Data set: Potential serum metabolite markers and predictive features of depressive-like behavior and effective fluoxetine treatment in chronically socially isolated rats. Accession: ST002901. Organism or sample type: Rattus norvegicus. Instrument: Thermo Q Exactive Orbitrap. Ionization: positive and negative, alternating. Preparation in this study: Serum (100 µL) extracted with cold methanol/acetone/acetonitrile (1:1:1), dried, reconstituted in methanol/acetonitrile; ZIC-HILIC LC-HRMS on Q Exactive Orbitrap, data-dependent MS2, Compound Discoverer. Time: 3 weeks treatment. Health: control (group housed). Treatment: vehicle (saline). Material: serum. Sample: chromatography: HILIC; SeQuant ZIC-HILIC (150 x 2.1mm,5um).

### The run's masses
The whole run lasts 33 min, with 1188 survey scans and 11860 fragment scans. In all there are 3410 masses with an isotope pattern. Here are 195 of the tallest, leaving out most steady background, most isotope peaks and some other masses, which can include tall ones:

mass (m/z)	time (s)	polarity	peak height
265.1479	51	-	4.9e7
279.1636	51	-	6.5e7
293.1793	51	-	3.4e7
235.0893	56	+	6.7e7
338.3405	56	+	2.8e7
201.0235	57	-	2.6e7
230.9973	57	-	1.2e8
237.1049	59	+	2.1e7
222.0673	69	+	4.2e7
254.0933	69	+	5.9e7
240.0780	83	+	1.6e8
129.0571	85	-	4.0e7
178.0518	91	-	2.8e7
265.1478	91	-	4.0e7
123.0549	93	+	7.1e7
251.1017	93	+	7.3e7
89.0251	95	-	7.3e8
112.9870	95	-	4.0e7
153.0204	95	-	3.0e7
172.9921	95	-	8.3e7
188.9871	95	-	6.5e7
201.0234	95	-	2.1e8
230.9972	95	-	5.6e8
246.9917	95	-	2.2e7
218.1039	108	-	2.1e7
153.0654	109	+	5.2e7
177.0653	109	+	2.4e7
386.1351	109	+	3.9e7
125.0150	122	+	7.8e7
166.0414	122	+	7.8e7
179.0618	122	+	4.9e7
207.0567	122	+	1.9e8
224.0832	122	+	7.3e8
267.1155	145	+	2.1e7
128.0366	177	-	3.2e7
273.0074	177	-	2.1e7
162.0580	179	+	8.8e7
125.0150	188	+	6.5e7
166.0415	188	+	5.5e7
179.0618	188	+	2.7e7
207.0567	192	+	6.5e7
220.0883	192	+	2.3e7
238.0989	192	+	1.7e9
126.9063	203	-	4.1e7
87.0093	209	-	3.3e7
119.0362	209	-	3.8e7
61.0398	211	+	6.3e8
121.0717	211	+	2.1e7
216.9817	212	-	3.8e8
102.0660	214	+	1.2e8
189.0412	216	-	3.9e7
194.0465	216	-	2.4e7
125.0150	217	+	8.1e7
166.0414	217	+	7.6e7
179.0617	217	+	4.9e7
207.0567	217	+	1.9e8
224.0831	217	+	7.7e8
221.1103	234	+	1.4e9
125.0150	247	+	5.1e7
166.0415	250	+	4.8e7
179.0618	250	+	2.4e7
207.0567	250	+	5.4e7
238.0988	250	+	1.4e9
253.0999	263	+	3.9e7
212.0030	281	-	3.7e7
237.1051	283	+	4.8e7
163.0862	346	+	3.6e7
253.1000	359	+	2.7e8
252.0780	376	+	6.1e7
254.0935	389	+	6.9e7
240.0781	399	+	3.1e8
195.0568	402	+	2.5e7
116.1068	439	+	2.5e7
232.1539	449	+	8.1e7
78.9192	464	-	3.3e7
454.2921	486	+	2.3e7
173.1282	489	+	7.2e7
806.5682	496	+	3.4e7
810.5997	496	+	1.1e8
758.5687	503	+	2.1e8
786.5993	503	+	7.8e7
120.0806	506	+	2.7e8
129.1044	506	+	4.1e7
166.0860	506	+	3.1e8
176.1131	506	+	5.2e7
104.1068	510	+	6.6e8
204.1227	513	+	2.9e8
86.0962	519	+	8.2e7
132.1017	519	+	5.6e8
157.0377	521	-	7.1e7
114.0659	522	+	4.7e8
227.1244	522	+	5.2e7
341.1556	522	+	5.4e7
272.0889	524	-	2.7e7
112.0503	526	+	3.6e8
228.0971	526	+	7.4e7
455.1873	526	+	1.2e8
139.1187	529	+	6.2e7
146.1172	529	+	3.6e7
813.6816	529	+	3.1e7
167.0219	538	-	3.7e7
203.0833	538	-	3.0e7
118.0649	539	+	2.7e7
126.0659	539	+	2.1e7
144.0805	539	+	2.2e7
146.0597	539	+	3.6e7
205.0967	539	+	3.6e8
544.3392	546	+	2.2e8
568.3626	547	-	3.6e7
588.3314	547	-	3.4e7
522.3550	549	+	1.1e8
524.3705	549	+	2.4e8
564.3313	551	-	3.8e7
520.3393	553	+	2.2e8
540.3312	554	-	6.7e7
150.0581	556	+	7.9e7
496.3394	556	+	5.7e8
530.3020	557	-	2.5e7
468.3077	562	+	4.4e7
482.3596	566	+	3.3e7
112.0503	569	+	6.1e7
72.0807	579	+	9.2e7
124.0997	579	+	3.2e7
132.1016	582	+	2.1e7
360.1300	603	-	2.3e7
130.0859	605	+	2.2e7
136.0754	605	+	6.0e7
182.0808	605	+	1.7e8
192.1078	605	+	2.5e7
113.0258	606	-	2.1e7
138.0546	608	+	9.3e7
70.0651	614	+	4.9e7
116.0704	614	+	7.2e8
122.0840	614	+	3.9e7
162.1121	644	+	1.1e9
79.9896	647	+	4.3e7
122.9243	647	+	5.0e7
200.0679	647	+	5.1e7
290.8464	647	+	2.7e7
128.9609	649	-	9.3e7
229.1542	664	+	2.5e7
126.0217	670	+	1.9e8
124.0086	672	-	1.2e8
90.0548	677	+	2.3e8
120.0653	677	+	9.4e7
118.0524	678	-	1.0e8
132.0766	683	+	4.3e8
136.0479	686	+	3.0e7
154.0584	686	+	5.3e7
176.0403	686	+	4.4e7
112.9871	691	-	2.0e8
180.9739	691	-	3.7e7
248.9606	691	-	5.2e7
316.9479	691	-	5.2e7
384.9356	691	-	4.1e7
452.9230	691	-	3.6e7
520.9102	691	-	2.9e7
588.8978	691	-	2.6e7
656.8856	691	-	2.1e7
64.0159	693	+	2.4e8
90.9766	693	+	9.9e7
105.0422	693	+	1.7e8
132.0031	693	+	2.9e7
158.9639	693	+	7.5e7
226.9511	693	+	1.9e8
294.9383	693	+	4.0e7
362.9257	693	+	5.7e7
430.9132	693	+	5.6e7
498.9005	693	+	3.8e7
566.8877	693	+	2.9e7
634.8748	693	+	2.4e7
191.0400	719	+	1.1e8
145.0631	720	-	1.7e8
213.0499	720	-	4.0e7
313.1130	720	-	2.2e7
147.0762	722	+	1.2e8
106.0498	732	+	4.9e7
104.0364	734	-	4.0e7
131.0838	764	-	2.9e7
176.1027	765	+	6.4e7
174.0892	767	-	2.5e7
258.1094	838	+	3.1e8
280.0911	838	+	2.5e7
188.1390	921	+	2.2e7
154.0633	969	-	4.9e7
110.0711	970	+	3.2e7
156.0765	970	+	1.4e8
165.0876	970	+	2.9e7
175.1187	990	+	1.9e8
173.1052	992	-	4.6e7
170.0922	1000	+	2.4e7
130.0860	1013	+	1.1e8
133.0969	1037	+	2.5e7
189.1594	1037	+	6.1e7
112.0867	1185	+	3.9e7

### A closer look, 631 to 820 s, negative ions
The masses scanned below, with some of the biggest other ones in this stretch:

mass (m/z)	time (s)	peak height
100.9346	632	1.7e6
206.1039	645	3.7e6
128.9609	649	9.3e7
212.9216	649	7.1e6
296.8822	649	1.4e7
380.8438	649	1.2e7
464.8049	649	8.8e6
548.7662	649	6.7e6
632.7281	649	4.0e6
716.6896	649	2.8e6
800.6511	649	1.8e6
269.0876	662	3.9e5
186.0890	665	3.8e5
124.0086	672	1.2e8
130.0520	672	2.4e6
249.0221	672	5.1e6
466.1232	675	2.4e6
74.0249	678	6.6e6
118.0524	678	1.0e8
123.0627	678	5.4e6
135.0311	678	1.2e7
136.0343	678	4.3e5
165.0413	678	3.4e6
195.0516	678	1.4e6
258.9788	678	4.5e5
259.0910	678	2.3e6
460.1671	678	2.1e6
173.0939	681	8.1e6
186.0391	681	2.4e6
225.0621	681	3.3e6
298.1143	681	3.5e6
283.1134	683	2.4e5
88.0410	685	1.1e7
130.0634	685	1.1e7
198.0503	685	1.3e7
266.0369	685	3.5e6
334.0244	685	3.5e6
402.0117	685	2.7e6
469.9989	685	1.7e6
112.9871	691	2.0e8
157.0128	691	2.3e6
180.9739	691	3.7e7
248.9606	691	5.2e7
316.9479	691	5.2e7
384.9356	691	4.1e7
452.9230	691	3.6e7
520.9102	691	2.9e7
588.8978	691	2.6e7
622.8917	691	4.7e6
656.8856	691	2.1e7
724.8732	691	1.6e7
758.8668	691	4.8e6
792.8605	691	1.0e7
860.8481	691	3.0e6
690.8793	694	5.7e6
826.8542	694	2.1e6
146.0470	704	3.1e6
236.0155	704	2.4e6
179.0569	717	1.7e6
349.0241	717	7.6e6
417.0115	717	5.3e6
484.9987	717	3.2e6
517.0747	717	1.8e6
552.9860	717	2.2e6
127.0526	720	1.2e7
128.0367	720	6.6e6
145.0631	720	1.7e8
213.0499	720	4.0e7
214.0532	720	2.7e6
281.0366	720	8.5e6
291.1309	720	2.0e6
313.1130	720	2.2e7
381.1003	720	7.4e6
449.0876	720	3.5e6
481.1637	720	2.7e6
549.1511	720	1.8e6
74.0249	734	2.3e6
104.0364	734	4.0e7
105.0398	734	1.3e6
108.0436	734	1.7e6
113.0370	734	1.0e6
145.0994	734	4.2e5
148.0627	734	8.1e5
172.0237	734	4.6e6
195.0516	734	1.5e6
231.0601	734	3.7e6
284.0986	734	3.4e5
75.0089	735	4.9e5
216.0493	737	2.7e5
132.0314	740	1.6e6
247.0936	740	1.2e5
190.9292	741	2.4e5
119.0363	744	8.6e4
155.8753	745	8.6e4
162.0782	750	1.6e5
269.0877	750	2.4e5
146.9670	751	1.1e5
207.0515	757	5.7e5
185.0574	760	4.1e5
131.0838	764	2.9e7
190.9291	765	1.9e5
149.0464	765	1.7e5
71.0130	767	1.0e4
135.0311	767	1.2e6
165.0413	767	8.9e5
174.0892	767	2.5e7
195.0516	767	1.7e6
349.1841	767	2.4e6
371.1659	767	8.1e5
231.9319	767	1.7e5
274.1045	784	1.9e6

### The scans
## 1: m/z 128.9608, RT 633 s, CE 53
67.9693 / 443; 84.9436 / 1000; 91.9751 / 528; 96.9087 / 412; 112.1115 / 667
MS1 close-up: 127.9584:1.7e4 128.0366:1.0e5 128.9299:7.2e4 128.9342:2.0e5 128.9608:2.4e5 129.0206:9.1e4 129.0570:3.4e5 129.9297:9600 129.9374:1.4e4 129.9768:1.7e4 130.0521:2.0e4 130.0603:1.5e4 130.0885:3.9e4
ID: Likely inorganic or metal-containing ion. Confidence 0.65. The spectrum may be mixed.

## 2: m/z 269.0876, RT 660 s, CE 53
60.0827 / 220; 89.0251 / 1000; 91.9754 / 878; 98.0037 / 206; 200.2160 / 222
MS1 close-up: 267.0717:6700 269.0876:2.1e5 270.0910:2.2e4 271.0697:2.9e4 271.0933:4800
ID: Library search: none. Candidate ion formulas, none certain: C9H17O9- 0.58. Mass differences fit C6H12O6 to 89.0251.

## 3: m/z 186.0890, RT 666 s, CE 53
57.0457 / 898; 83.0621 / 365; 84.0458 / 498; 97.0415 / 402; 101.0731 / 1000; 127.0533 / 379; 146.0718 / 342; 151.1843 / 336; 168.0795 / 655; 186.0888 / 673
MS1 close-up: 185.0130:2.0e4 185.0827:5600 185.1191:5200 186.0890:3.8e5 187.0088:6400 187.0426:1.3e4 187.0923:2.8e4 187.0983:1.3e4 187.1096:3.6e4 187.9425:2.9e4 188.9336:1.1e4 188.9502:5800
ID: Tentative composition C7H12N3O3-. Confidence 0.79.
Peak formulas, by exact mass:
- 57.0457 C2H5N2-
- 83.0621 C4H7N2-
- 84.0458 C4H6NO-
- 97.0415 C4H5N2O- loss of C3H7NO2
- 101.0731 C4H9N2O- loss of C3H3NO2
- 186.0888 C7H12N3O3- precursor

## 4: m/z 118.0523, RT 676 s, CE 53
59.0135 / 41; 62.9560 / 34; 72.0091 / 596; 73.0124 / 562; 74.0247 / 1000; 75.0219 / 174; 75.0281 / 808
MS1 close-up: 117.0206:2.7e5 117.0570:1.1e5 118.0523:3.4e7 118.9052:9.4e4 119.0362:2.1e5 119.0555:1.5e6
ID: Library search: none. No confident formula.

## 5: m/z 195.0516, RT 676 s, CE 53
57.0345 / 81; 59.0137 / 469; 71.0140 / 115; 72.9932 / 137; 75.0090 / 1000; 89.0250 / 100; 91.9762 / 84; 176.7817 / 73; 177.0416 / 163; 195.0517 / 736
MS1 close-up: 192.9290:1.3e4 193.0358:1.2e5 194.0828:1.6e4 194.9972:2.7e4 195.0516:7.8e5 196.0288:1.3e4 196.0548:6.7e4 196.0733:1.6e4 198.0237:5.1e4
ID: Composition C6H11O7-; not identified further. Confidence 0.92.
Peak formulas, by exact mass:
- 57.0345 C3H5O-
- 59.0137 C2H3O2-
- 71.0140 C3H3O2-
- 72.9932 C2HO3-
- 75.0090 C2H3O3-
- 89.0250 C3H5O3-
- 177.0416 C6H9O6- loss of H2O
- 195.0517 C6H11O7- precursor

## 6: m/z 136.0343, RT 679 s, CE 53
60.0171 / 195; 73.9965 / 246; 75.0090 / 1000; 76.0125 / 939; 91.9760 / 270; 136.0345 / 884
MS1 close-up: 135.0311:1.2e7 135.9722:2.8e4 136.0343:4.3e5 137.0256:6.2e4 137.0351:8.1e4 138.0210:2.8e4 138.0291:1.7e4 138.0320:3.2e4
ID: Tentative composition C5H3N4O-. The selected precursor is its M+1 isotope peak.

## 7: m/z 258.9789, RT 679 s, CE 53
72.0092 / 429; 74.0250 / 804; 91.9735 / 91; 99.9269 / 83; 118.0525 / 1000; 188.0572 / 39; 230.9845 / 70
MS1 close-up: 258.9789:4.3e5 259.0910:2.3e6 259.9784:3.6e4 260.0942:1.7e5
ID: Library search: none. No confident formula. The spectrum may be mixed.

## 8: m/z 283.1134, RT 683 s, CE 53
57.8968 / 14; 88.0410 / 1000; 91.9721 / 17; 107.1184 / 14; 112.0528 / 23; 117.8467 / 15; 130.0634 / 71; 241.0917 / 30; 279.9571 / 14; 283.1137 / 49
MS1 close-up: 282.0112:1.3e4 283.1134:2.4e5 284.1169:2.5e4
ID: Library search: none. Candidate ion formulas, none certain: C9H19N2O8- 0.14.

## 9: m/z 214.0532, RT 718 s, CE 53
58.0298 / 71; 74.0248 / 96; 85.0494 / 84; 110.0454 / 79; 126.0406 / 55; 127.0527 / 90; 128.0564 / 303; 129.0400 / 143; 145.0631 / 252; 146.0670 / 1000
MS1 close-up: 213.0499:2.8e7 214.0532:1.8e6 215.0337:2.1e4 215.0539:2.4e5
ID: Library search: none. No confident formula.

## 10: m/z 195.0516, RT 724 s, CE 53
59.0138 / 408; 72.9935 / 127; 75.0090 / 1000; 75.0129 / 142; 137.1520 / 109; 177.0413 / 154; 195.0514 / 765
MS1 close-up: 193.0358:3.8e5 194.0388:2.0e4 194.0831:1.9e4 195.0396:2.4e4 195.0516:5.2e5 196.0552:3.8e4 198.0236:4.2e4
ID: Composition C6H11O7-; not identified further. Confidence 0.92.
Peak formulas, by exact mass:
- 59.0138 C2H3O2-
- 72.9935 C2HO3-
- 75.0090 C2H3O3-
- 177.0413 C6H9O6- loss of H2O
- 195.0514 C6H11O7- precursor

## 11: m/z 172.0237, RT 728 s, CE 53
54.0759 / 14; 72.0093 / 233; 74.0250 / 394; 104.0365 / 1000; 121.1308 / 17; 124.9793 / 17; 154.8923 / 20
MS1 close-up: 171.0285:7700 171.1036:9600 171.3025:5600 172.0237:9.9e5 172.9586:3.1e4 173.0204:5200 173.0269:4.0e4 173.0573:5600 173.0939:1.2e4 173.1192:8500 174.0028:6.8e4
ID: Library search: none. No confident formula.

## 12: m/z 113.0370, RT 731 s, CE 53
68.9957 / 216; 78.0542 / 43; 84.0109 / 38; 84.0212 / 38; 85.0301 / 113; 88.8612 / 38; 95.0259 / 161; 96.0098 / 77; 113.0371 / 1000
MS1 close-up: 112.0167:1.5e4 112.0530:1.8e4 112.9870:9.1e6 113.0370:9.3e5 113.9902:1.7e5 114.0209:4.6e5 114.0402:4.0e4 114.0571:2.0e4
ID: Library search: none. No confident formula. Mass differences fit H2O to 95.0259. The spectrum may be mixed.

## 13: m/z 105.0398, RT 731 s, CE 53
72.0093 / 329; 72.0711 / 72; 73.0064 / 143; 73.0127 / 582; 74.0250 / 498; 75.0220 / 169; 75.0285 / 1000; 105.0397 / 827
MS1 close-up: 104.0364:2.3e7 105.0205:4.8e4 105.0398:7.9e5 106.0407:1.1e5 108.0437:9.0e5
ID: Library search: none. No confident formula.

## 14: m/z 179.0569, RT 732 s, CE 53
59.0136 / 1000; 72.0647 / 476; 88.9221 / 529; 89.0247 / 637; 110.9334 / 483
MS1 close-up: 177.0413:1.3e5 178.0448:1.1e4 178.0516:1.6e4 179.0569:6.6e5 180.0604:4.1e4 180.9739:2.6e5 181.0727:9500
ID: Tentative composition C7H7N4O2-. Some main peaks are unassigned, so the spectrum may be mixed.

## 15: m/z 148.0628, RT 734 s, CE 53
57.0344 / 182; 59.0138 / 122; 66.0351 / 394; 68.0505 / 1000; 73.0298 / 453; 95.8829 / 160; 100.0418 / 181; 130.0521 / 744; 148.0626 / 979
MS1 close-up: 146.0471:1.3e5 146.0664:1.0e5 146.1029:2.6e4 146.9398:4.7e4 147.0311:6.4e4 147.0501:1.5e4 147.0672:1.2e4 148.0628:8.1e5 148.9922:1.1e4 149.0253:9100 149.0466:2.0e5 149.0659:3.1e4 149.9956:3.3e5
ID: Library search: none. No confident formula. Mass differences fit H2O to 130.0521.

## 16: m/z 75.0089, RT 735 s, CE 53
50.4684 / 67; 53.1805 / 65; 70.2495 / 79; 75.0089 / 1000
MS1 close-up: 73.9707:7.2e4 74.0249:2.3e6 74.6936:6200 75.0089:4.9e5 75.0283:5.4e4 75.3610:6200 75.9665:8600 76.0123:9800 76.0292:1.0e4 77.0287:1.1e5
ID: Composition C2H3O3-; not identified further. This scan alone may not settle the call.

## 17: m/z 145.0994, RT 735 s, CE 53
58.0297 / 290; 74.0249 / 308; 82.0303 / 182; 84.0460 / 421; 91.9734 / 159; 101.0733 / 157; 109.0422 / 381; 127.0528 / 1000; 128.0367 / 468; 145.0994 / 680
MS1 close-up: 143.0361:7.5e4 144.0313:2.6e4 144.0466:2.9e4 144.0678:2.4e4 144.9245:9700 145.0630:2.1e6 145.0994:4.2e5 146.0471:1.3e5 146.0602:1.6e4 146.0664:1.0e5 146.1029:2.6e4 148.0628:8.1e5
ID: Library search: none. No confident formula. The spectrum may be mixed.

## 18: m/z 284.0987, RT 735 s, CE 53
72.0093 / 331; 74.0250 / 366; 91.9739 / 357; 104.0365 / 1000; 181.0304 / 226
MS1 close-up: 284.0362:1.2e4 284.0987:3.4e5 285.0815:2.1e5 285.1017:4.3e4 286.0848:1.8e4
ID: Ion C9H18NO9-, likely [M-H]- of C9H19NO9; structure open. This scan alone may not settle the call. Confidence 0.78.
Structure candidates, most likely first:
- NC(CO)C(=O)OC(O)C(O)C(O)C(O)C(O)CO as [M-H]- (in silico) (11%)
- NC(CO)C(=O)OCC(O)C(O)C(O)CO as [M+HCOO]- (5%)
- something else (84%)
Peak formulas, by exact mass:
- 72.0093 C2H2NO2-
- 74.0250 C2H4NO2-
- 104.0365 C3H6NO3-

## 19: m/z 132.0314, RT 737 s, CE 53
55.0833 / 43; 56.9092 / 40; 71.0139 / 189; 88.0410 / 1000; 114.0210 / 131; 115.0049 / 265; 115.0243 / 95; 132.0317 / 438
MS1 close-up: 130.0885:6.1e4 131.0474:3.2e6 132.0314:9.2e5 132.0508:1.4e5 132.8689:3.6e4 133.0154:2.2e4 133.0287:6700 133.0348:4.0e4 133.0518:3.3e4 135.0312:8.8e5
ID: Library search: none. No confident formula. Mass differences fit NH3 to 115.0049, H2O to 114.0210, CO2 to 88.0410.

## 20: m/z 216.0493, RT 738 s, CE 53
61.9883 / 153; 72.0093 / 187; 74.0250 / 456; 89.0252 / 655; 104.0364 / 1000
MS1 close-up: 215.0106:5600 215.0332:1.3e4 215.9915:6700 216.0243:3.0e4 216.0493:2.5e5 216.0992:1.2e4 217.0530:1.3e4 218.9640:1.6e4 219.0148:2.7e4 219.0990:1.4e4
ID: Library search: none. No confident formula.

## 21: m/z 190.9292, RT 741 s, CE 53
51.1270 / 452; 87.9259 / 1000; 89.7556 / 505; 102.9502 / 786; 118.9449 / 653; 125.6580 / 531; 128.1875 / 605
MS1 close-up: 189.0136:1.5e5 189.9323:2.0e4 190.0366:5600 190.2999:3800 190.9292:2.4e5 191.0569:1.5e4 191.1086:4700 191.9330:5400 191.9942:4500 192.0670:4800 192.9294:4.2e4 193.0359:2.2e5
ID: Likely inorganic or metal-containing ion. This scan alone may not settle the call. Confidence 0.78.

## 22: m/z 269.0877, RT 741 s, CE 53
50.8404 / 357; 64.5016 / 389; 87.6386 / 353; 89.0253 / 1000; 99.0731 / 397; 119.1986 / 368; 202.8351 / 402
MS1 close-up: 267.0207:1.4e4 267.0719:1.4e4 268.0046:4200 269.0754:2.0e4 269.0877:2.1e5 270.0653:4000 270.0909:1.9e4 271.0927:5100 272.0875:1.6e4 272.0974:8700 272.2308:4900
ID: Tentative composition C9H17O9-. This scan alone may not settle the call. Some main peaks are unassigned, so the spectrum may be mixed.

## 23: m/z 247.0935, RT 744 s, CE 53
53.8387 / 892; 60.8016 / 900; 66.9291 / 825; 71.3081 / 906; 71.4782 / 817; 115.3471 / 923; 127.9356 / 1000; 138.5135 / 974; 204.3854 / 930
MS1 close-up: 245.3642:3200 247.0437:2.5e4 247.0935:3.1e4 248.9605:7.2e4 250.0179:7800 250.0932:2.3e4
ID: Tentative composition C9H15N2O6-. This scan alone may not settle the call. Some main peaks are unassigned, so the spectrum may be mixed.

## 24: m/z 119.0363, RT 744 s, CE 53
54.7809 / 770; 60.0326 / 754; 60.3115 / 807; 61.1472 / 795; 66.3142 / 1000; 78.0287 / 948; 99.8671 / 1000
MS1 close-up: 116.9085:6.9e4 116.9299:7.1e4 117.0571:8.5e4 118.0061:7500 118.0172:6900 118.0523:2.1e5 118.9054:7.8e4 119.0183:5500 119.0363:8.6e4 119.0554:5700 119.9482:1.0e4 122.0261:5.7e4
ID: Tentative composition C5H3N4-. Some main peaks are unassigned, so the spectrum may be mixed. The spectrum may be mixed.

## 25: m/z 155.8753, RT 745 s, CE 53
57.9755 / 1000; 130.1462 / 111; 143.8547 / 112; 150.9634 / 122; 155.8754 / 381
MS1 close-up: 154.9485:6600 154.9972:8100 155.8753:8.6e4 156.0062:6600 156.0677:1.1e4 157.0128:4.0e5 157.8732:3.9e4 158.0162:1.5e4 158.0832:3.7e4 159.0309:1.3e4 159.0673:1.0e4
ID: Likely inorganic or metal-containing ion. Confidence 0.65.

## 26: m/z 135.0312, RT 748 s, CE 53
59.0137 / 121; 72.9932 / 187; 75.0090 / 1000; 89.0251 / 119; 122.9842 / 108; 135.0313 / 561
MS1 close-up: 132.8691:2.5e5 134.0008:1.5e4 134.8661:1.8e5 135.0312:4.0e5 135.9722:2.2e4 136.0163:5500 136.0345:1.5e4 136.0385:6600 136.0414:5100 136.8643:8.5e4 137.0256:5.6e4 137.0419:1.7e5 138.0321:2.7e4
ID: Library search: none. No confident formula. Mass differences fit CH2O2 to 89.0251.

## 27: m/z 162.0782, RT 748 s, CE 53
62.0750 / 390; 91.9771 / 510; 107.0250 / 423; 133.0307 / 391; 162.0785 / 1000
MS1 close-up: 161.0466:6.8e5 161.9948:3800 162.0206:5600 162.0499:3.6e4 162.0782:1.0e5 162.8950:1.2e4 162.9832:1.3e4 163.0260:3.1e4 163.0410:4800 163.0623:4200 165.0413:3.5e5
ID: Tentative composition C7H8N5-.

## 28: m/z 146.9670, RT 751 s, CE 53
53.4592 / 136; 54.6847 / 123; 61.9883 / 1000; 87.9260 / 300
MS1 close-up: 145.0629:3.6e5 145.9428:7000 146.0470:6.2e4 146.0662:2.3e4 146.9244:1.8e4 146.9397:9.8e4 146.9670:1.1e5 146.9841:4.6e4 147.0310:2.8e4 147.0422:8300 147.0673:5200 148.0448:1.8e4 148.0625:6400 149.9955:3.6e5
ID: Likely inorganic or metal-containing ion. This scan alone may not settle the call. Confidence 0.78. The spectrum may be mixed.

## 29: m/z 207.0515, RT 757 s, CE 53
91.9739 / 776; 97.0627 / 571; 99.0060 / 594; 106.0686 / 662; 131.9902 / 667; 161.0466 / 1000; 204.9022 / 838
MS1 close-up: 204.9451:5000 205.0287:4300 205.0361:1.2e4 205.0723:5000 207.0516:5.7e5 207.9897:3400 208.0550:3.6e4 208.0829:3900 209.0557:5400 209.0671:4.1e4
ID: Tentative composition C7H11O7-. This scan alone may not settle the call. Some main peaks are unassigned, so the spectrum may be mixed.

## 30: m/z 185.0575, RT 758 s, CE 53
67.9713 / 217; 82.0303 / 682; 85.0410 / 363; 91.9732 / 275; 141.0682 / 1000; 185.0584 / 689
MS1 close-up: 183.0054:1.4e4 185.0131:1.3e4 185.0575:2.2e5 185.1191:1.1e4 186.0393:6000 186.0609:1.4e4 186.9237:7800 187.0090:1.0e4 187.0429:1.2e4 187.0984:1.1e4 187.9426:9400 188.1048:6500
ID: Ion C7H9N2O4-, likely [M-H]- of C7H10N2O4; structure open. Confidence 0.88.
Structure candidates for C7H10N2O4 [M-H]-, most likely first:
- aspartyl-alanyl-diketopiperazine, CC1NC(=O)C(CC(=O)O)NC1=O (7%)
- O=C(O)CCC1NC(=O)CNC1=O (3%)
- something else (90%)
Peak formulas, by exact mass:
- 82.0303 C4H4NO-
- 85.0410 C3H5N2O-
- 141.0682 C6H9N2O2- loss of CO2
- 185.0584 C7H9N2O4- precursor

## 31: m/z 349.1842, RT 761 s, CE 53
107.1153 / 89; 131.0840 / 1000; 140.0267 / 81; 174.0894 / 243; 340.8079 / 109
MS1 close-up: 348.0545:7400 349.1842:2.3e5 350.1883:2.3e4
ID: Composition C12H25N6O6-; not identified further. This scan alone may not settle the call. Confidence 0.96.
Peak formulas, by exact mass:
- 131.0840 C5H11N2O2-
- 174.0894 C6H12N3O3-

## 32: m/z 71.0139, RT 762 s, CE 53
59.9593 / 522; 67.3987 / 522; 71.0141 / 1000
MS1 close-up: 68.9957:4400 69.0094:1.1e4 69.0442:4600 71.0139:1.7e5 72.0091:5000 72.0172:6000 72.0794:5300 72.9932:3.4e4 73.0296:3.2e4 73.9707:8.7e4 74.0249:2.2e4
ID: Tentative composition C3H3O2-. Possibly formed in the source.

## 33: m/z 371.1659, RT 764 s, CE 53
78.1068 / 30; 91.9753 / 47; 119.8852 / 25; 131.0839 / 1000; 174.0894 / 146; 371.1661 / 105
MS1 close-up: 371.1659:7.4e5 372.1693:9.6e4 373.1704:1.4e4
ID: Composition C12H24N6NaO6-; not identified further. This ion alone may not settle the call. Confidence 0.98.
Peak formulas, by exact mass:
- 174.0894 C6H12N3O3-
- 371.1661 C12H24N6NaO6- precursor

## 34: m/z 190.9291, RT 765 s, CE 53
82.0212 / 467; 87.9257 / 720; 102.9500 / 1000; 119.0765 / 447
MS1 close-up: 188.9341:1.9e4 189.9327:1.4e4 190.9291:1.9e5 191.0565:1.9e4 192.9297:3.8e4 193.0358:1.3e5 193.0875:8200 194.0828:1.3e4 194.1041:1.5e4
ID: Likely inorganic or metal-containing ion. This scan alone may not settle the call. Confidence 0.78.

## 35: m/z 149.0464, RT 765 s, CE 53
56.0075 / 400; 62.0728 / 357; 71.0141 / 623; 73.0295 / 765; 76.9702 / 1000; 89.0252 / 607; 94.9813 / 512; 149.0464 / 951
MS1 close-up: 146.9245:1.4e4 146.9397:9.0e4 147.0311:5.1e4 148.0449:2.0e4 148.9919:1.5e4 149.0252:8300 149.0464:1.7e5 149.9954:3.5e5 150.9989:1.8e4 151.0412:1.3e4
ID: Tentative composition C6H5N4O-. This scan alone may not settle the call. Some main peaks are unassigned, so the spectrum may be mixed.

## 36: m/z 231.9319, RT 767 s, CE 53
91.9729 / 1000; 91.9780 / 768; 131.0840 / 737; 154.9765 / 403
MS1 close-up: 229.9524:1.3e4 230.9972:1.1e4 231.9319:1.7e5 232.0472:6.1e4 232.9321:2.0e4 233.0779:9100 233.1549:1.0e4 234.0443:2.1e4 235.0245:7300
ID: Likely inorganic or metal-containing ion. Confidence 0.65.

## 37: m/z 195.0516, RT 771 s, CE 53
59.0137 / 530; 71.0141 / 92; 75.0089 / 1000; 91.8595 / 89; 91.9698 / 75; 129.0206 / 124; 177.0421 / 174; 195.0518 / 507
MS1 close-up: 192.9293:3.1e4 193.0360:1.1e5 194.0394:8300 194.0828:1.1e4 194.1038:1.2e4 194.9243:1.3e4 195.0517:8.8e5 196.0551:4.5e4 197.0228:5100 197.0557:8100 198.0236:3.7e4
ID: Composition C6H11O7-; not identified further. Confidence 0.92.
Peak formulas, by exact mass:
- 59.0137 C2H3O2-
- 71.0141 C3H3O2-
- 75.0089 C2H3O3-
- 129.0206 C5H5O4-
- 195.0518 C6H11O7- precursor

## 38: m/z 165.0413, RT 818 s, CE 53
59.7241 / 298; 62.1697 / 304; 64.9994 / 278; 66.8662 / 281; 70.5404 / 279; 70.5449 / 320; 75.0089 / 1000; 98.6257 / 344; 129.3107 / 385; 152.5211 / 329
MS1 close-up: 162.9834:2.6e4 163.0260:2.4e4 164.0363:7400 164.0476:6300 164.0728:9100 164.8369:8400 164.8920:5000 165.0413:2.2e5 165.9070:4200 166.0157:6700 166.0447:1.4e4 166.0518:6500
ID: Tentative composition C6H5N4O2-. Some main peaks are unassigned, so the spectrum may be mixed.

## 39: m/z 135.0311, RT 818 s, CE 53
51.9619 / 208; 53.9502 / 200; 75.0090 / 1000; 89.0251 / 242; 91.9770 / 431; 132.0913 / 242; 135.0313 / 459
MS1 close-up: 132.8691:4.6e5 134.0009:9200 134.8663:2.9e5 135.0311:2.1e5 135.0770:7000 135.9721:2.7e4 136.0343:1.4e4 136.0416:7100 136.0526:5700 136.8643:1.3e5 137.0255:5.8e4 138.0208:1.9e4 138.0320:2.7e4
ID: Tentative composition C5H3N4O-. This scan alone may not settle the call. The spectrum may be mixed.

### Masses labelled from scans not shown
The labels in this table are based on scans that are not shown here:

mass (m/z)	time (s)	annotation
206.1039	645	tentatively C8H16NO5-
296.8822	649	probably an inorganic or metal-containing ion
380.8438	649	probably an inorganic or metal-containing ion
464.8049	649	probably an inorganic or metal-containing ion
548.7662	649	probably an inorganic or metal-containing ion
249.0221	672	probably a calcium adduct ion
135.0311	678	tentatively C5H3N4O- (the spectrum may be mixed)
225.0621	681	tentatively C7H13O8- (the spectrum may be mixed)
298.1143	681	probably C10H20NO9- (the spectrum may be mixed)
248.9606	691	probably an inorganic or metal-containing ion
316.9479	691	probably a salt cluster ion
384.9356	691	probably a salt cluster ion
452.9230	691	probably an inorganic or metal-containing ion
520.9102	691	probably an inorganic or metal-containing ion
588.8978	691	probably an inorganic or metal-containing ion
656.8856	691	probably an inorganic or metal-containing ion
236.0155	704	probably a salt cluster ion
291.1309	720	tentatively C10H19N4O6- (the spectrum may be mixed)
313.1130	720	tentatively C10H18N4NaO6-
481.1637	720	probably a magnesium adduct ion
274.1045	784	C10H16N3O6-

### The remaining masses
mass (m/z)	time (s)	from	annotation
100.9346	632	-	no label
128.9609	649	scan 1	probably an inorganic or metal-containing ion
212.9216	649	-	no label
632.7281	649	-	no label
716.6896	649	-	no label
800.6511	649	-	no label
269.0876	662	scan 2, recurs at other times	no label (perhaps background, or a peak's tail)
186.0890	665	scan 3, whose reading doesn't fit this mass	no label
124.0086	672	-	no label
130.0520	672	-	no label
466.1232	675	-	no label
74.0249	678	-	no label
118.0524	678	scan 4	no label
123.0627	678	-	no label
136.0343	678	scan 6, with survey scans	probably an isotope peak of 135.0311
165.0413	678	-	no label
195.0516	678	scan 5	C6H11O7-
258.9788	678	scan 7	no label
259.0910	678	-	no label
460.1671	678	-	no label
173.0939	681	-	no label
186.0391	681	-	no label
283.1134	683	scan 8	no label
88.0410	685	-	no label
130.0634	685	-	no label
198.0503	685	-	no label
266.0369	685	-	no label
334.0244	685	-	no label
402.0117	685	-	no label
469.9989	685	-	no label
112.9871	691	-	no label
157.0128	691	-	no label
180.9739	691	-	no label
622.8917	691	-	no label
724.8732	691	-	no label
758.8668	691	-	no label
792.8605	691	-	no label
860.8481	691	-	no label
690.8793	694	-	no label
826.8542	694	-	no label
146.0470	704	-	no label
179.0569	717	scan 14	tentatively C7H7N4O2- (the spectrum may be mixed)
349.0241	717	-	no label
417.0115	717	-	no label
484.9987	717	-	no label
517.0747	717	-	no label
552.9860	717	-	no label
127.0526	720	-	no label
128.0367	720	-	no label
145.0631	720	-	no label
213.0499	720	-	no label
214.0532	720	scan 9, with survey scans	probably an isotope peak of 213.0499
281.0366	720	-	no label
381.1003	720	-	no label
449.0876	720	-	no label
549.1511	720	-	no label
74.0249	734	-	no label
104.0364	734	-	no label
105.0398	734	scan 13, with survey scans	probably an isotope peak of 104.0364
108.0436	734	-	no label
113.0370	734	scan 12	no label
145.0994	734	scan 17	no label
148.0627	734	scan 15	no label
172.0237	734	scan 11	no label
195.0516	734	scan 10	C6H11O7-
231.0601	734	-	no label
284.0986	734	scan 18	probably C9H19NO9 [M-H]-
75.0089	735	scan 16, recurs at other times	probably C2H3O3- (perhaps background, or a peak's tail)
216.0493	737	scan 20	no label
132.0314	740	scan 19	no label
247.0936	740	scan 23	tentatively C9H15N2O6- (the spectrum may be mixed)
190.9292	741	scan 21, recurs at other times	probably an inorganic or metal-containing ion (perhaps background, or a peak's tail)
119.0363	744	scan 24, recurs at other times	tentatively C5H3N4- (the spectrum may be mixed) (perhaps background, or a peak's tail)
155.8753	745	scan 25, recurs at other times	probably an inorganic or metal-containing ion (perhaps background, or a peak's tail)
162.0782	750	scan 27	tentatively C7H8N5-
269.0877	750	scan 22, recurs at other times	tentatively C9H17O9- (the spectrum may be mixed) (perhaps background, or a peak's tail)
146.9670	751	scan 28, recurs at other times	probably an inorganic or metal-containing ion (perhaps background, or a peak's tail)
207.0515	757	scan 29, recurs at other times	tentatively C7H11O7- (the spectrum may be mixed) (perhaps background, or a peak's tail)
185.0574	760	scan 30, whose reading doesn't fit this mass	no label
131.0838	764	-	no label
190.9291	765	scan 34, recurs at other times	probably an inorganic or metal-containing ion (perhaps background, or a peak's tail)
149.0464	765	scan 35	tentatively C6H5N4O- (the spectrum may be mixed)
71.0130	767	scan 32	tentatively C3H3O2-
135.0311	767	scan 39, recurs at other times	tentatively C5H3N4O- (the spectrum may be mixed) (perhaps background, or a peak's tail)
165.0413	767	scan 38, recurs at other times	tentatively C6H5N4O2- (the spectrum may be mixed) (perhaps background, or a peak's tail)
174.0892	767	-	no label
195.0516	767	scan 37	C6H11O7-
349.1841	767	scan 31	probably C12H25N6O6-
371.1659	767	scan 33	probably C12H24N6NaO6-
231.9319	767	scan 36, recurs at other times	probably an inorganic or metal-containing ion (perhaps background, or a peak's tail)